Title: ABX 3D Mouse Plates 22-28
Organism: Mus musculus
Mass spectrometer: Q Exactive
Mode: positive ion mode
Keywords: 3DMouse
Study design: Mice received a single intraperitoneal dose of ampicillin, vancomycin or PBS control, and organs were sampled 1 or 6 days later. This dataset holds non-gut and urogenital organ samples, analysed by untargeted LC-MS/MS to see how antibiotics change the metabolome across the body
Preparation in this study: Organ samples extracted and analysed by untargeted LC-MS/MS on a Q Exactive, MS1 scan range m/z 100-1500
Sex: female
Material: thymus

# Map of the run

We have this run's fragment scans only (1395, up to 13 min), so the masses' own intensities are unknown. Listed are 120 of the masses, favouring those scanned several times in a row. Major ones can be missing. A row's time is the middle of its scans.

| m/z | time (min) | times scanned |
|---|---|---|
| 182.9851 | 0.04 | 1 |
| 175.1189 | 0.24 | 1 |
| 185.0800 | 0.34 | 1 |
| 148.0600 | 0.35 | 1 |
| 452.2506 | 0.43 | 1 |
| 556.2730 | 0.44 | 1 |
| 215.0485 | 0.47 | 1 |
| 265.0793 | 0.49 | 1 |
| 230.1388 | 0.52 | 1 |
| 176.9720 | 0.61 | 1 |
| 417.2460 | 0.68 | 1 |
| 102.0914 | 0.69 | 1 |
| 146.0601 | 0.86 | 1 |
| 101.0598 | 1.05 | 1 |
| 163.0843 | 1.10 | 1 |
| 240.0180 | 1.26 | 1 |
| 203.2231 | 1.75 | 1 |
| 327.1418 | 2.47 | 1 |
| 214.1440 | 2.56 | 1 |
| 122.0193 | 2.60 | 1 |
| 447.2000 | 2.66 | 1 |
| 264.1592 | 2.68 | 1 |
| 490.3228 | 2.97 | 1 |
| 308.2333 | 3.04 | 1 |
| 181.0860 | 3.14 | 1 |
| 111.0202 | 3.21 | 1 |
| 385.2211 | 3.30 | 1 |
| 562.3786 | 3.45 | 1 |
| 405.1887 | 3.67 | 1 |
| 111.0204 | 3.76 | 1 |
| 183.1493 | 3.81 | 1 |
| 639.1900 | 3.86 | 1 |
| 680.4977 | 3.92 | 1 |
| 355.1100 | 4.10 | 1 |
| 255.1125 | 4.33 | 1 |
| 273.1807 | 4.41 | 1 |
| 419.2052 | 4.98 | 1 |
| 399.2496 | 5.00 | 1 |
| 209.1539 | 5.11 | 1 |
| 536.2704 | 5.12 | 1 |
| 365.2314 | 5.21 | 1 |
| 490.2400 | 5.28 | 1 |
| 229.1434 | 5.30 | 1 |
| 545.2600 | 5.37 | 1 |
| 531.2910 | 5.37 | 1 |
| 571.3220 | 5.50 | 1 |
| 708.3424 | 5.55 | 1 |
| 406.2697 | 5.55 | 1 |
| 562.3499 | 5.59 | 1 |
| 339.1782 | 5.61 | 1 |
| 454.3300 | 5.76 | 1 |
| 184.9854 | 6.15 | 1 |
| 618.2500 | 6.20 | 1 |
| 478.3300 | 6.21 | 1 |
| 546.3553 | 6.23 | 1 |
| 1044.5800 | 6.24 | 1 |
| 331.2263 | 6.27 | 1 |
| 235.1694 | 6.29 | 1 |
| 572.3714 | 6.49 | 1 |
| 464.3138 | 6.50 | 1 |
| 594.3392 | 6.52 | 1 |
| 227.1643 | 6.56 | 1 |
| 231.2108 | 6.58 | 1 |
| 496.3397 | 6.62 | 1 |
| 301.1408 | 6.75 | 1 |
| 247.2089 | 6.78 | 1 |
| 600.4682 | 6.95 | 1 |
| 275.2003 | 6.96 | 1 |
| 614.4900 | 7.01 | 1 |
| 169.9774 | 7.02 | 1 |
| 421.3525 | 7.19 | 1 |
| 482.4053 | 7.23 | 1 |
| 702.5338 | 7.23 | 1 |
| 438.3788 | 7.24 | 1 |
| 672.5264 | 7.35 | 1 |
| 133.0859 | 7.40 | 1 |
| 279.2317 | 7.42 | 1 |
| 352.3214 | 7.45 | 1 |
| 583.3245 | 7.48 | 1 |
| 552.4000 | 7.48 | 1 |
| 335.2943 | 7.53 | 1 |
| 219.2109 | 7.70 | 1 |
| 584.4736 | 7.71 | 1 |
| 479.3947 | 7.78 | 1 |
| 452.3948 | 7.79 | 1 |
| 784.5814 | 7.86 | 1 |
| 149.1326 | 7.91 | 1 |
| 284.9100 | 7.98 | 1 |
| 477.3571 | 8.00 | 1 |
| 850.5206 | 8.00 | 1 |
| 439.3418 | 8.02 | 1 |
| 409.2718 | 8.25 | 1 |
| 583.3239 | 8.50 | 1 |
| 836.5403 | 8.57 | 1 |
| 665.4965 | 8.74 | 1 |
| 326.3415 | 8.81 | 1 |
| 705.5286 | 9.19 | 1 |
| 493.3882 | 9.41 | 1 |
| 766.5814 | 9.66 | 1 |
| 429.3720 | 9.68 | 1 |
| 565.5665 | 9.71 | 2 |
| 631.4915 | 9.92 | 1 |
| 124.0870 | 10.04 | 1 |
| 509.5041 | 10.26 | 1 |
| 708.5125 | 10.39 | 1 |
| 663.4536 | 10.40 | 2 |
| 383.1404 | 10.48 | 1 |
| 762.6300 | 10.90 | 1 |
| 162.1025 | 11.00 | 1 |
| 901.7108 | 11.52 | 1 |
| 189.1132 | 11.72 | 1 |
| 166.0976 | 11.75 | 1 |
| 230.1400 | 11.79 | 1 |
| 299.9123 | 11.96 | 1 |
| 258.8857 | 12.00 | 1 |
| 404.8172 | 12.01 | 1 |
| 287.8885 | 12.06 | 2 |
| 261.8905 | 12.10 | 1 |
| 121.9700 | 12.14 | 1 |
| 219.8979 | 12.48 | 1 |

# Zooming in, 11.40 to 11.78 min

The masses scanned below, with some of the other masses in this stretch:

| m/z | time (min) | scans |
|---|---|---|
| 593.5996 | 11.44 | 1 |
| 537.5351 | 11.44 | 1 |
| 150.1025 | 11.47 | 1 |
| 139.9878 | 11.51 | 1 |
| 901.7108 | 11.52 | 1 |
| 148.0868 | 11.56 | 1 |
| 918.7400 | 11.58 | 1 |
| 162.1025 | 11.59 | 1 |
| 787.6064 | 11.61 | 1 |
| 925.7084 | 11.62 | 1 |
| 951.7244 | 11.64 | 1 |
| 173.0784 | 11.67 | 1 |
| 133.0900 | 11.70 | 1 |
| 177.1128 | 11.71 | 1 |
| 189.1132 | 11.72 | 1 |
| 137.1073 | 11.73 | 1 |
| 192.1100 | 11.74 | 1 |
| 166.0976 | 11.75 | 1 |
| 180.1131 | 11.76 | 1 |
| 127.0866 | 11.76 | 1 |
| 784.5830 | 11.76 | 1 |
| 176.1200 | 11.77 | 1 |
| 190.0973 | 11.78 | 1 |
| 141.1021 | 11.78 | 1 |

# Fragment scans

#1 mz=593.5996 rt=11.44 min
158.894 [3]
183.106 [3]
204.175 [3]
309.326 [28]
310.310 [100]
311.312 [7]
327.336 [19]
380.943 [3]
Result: [M+H]+ of C38H76N2O2; probably CCCCCCCCCCCCCCCCCC(=O)NCCNC(=O)CCCCCCCCCCCCCCCCC or a near isomer. Likely class: Fatty Acyls.
Assigned peaks: m/z 327.336 C20H43N2O+; m/z 310.310 C20H40NO+; m/z 309.326 C20H41N2+

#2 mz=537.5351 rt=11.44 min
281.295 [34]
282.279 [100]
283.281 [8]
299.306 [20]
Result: Tentatively N-[2-(hexadecanoylamino)ethyl]hexadecanamide, CCCCCCCCCCCCCCCC(=O)NCCNC(=O)CCCCCCCCCCCCCCC or a related isomer (C34H68N2O2, [M+H]+). Likely class: Fatty Acyls.
Assigned peaks: m/z 299.306 C18H39N2O+; m/z 282.279 C18H36NO+; m/z 281.295 C18H37N2+

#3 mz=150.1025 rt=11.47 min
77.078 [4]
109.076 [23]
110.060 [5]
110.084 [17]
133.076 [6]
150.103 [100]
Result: The ion is C8H12N3+.
Assigned peaks: m/z 150.103 C8H12N3+ (precursor); m/z 133.076 C8H9N2+ (NH3 lost); m/z 109.076 C6H9N2+ (C2H3N lost)

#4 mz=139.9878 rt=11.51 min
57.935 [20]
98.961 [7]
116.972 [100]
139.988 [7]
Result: Likely inorganic or metal-containing ion.

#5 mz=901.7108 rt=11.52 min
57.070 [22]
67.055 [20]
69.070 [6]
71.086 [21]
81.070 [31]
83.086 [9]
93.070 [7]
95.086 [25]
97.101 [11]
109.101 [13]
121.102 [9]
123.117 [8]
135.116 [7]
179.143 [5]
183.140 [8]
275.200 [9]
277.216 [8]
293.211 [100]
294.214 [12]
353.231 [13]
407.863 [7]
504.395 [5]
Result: Best ion formula, uncertain: C55H97O9+. Another ion of the same compound would help confirm this.
Assigned peaks: m/z 293.211 C18H29O3+; m/z 277.216 C18H29O2+; m/z 275.200 C18H27O2+; m/z 179.143 C12H19O+; m/z 135.116 C10H15+; m/z 123.117 C9H15+; m/z 121.102 C9H13+; m/z 109.101 C8H13+; m/z 97.101 C7H13+; m/z 95.086 C7H11+; m/z 93.070 C7H9+; m/z 83.086 C6H11+; m/z 81.070 C6H9+; m/z 71.086 C5H11+; m/z 69.070 C5H9+; m/z 67.055 C5H7+; m/z 57.070 C4H9+

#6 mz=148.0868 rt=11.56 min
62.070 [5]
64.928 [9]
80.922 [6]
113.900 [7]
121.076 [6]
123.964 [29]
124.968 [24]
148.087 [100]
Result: The ion is C8H10N3+. A better scan would help confirm this.

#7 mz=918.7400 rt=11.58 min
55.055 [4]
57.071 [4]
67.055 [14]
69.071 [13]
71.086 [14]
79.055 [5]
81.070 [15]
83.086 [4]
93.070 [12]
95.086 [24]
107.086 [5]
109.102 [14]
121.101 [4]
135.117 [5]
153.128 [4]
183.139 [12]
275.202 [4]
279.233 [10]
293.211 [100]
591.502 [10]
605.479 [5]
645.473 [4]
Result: Best ion formula, uncertain: C55H100NO9+.
Assigned peaks: m/z 645.473 C39H65O7+; m/z 605.479 C37H65O6+; m/z 293.211 C18H29O3+; m/z 275.202 C18H27O2+; m/z 183.139 C11H19O2+; m/z 135.117 C10H15+; m/z 121.101 C9H13+; m/z 109.102 C8H13+; m/z 107.086 C8H11+; m/z 95.086 C7H11+; m/z 93.070 C7H9+; m/z 83.086 C6H11+; m/z 81.070 C6H9+; m/z 79.055 C6H7+; m/z 71.086 C5H11+; m/z 69.071 C5H9+; m/z 67.055 C5H7+; m/z 57.071 C4H9+; m/z 55.055 C4H7+

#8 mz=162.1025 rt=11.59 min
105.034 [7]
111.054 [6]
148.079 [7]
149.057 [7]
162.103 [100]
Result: The ion is C9H12N3+. A better scan would help confirm this.

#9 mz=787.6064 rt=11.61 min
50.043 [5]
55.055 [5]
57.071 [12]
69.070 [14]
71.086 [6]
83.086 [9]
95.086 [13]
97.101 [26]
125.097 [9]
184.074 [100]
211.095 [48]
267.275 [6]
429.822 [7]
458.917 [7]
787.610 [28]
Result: Low-mass fragments fit 125.097 C8H13O+, 97.101 C7H13+, 95.086 C7H11+, 83.086 C6H11+, 69.070 C5H9+, 55.055 C4H7+. Formula: undetermined. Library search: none.

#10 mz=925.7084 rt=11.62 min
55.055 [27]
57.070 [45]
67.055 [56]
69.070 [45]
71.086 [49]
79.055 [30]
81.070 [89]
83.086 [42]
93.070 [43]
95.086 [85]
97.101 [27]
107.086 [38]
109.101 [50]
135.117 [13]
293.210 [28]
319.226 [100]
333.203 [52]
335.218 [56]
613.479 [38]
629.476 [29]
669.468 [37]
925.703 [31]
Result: Low-mass fragments fit 135.117 C10H15+, 109.101 C8H13+, 107.086 C8H11+, 97.101 C7H13+, 95.086 C7H11+, 93.070 C7H9+, 83.086 C6H11+, 81.070 C6H9+, 79.055 C6H7+, 71.086 C5H11+, 69.070 C5H9+, 67.055 C5H7+, 57.070 C4H9+, 55.055 C4H7+. Formula: undetermined. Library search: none.

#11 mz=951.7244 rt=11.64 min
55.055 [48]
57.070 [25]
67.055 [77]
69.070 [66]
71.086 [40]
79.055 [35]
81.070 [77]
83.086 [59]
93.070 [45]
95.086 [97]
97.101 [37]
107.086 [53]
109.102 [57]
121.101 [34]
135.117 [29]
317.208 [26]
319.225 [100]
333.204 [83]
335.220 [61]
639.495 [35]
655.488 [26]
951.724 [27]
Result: Low-mass fragments fit 135.117 C10H15+, 121.101 C9H13+, 109.102 C8H13+, 107.086 C8H11+, 97.101 C7H13+, 95.086 C7H11+, 93.070 C7H9+, 83.086 C6H11+, 81.070 C6H9+, 79.055 C6H7+, 71.086 C5H11+, 69.070 C5H9+, 67.055 C5H7+, 57.070 C4H9+, 55.055 C4H7+. Formula: undetermined. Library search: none.

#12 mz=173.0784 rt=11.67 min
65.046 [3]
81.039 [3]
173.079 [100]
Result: Best ion formula, uncertain: C6H14NaO4+. Another ion of the same compound would help confirm this.

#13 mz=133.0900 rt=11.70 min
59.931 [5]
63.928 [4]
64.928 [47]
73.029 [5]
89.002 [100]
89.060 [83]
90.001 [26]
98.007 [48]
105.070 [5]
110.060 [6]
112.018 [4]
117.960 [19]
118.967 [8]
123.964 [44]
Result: Formula: undetermined. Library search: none.

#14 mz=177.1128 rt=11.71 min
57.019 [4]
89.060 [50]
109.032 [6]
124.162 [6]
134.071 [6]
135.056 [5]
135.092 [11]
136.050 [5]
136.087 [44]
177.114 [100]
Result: Possibly a dimer of the ion at 89.060. Low-mass fragments fit 136.087 C7H10N3+, 135.092 C8H11N2+, 134.071 C7H8N3+, 89.060 C4H9O2+. Formula: undetermined. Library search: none.

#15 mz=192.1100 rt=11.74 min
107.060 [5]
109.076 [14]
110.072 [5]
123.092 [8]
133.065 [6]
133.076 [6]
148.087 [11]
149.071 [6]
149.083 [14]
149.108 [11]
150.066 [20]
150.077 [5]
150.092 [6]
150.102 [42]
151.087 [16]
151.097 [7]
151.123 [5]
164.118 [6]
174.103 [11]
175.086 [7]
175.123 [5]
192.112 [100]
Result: Low-mass fragments fit 150.102 C8H12N3+, 148.087 C8H10N3+, 110.072 C5H8N3+, 109.076 C6H9N2+. Formula: undetermined. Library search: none.

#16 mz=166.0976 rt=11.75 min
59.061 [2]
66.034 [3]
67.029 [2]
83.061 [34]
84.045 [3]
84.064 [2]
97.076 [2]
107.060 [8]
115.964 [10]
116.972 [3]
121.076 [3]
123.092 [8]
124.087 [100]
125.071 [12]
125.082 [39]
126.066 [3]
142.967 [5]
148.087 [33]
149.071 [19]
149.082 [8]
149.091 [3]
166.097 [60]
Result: Likely formula C8H11N3O ([M+H]+, ion C8H12N3O+).
Chance of each structure for C8H11N3O [M+H]+: N-(2,5-dimethylpyrimidin-4-yl)acetamide, CC(=O)Nc1nc(C)ncc1C (in silico) 0.09; CC(=O)Nc1cnc(C)nc1C (in silico) 0.04; CC(=O)Nc1nc(C)cnc1C (in silico) 0.04; other 0.83
Assigned peaks: m/z 166.097 C8H12N3O+ (precursor); m/z 149.071 C8H9N2O+ (NH3 lost); m/z 148.087 C8H10N3+ (H2O lost); m/z 125.071 C6H9N2O+ (C2H3N lost); m/z 124.087 C6H10N3+ (C2H2O lost); m/z 123.092 C7H11N2+ (HNCO lost); m/z 107.060 C6H7N2+ (C2H5NO lost); m/z 83.061 C4H7N2+ (C4H5NO lost)

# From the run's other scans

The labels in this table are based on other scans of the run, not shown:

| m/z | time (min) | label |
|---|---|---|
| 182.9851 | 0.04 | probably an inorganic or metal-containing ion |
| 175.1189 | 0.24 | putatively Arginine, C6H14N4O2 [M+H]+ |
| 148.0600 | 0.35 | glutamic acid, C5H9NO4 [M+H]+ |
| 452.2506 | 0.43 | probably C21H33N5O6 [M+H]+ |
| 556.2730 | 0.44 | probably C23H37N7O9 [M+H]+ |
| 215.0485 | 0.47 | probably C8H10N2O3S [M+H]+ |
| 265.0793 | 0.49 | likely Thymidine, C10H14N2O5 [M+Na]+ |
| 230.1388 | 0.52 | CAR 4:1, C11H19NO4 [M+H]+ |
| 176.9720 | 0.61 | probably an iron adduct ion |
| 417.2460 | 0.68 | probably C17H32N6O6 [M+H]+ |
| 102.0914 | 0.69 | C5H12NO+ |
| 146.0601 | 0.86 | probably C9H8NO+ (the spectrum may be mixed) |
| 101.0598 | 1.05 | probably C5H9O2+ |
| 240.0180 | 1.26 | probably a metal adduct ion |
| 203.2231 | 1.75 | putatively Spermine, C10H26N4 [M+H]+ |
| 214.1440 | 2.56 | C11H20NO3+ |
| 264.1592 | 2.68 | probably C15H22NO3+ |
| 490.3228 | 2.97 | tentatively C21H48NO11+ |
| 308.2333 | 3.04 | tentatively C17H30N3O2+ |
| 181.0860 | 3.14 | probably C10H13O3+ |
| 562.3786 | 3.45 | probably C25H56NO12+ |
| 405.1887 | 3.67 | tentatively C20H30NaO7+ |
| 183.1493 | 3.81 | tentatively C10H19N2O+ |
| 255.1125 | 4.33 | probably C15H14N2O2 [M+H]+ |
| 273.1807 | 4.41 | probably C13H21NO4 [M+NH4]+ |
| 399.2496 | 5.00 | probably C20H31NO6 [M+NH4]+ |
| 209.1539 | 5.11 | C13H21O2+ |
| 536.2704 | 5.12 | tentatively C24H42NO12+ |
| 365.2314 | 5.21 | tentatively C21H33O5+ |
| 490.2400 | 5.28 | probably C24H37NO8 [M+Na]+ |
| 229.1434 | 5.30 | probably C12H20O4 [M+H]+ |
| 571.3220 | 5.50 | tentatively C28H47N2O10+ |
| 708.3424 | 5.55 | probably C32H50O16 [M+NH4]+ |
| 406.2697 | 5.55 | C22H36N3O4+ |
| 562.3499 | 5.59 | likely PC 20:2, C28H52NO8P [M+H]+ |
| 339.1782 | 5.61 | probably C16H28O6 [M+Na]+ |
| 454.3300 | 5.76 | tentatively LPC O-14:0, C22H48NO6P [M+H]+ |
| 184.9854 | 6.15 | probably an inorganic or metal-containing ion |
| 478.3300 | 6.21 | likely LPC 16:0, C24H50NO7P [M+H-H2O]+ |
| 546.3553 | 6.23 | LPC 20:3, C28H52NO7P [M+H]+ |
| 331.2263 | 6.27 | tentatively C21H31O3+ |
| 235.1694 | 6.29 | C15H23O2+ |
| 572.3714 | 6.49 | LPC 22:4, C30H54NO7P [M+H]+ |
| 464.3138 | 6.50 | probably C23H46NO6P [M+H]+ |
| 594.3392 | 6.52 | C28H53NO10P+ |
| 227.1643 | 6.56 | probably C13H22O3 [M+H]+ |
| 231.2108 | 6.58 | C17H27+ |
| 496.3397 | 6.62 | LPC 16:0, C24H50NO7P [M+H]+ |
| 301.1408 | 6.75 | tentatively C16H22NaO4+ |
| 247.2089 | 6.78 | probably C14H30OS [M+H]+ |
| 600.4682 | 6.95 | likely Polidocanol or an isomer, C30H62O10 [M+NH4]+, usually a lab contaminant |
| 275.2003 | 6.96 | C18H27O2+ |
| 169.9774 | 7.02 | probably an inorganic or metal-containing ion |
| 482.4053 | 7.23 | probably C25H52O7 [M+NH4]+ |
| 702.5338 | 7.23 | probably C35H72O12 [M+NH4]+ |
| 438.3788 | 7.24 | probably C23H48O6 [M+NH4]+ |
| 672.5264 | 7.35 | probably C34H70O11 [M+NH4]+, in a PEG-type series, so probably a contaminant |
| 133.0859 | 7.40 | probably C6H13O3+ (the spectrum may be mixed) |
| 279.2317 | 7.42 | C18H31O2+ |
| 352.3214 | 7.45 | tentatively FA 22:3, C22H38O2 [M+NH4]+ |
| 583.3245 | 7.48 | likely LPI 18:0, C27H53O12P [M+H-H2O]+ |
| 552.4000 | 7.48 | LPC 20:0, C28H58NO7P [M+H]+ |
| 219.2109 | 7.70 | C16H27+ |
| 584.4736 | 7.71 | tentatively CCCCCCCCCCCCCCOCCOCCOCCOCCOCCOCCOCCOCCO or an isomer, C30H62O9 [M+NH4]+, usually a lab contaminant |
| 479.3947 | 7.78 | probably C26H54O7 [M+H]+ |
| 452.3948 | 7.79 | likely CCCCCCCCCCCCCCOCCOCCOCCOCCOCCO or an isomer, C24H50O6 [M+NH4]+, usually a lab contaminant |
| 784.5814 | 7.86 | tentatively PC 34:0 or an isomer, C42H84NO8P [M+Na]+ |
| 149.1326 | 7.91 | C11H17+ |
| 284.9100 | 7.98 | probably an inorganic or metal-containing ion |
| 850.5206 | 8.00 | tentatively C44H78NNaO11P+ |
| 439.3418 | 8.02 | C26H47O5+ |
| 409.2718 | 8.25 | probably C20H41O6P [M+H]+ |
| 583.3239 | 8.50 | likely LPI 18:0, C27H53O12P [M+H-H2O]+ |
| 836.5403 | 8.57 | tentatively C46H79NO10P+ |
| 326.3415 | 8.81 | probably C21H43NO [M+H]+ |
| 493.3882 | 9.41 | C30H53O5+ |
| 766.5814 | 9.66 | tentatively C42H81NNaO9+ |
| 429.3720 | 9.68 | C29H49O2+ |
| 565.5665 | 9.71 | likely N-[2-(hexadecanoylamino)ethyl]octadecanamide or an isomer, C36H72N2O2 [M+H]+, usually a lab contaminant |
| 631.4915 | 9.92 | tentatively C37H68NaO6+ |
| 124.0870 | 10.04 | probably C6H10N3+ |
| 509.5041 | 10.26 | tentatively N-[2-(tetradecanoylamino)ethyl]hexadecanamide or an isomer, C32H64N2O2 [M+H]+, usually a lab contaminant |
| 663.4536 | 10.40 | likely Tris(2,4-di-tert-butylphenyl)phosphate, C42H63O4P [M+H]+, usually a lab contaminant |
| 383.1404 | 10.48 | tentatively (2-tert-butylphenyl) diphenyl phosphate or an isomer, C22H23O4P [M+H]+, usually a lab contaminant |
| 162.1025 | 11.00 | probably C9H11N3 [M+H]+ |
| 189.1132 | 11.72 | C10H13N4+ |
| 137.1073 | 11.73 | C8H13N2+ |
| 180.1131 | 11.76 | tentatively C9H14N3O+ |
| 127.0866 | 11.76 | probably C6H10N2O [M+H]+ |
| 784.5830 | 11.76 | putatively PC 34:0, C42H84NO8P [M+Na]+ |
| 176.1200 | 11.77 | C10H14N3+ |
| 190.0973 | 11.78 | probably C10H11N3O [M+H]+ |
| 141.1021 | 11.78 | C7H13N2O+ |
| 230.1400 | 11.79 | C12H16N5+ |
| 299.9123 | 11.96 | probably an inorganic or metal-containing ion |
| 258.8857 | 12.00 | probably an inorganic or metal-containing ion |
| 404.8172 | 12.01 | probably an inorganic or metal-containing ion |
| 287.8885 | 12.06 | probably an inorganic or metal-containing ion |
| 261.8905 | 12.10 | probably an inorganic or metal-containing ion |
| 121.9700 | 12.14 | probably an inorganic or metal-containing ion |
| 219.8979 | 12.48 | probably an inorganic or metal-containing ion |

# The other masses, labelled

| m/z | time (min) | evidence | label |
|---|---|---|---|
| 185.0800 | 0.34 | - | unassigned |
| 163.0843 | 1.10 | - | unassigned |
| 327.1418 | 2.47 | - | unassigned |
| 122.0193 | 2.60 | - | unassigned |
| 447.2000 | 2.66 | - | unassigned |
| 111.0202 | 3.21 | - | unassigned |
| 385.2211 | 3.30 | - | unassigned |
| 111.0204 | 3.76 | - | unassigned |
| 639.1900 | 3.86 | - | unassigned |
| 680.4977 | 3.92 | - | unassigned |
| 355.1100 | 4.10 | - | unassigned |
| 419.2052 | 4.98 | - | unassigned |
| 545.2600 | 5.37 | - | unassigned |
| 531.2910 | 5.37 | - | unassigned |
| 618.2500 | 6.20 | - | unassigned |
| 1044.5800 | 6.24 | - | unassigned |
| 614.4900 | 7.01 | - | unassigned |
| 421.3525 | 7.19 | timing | probably [M+H]+ of the molecule that gives 438.3788 (C23H48O6) |
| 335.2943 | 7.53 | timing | probably [M+H]+ of the molecule that gives 352.3214 (tentatively FA 22:3) |
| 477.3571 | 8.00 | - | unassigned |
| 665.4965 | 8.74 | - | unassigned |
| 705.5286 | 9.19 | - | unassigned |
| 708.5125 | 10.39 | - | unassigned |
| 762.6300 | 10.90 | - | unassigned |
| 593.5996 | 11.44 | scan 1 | likely CCCCCCCCCCCCCCCCCC(=O)NCCNC(=O)CCCCCCCCCCCCCCCCC or an isomer, C38H76N2O2 [M+H]+, usually a lab contaminant |
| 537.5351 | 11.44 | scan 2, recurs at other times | tentatively N-[2-(hexadecanoylamino)ethyl]hexadecanamide or an isomer, C34H68N2O2 [M+H]+, usually a lab contaminant (perhaps background, or a peak's tail) |
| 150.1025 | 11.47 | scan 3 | C8H12N3+ |
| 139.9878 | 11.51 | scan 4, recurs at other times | probably an inorganic or metal-containing ion (perhaps background, or a peak's tail) |
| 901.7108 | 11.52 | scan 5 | tentatively C55H97O9+ |
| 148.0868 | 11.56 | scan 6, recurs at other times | probably C8H10N3+ (perhaps background, or a peak's tail) |
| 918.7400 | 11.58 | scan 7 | tentatively C55H100NO9+ |
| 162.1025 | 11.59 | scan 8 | probably C9H12N3+ |
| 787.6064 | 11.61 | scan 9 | unassigned |
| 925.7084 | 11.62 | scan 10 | unassigned |
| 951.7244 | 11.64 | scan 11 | unassigned |
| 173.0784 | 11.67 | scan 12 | tentatively C6H14NaO4+ |
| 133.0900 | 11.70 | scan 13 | unassigned |
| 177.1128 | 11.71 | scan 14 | unassigned |
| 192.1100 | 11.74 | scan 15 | unassigned |
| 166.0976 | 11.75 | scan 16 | probably C8H11N3O [M+H]+ |

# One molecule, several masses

- At 7.24 min, 2 masses probably come from one molecule, C23H48O6: 438.3788 [M+NH4]+ and 421.3525 [M+H]+.
- At 7.45 min, 2 masses probably come from one molecule, tentatively FA 22:3 (C22H38O2): 352.3214 [M+NH4]+ and 335.2943 [M+H]+.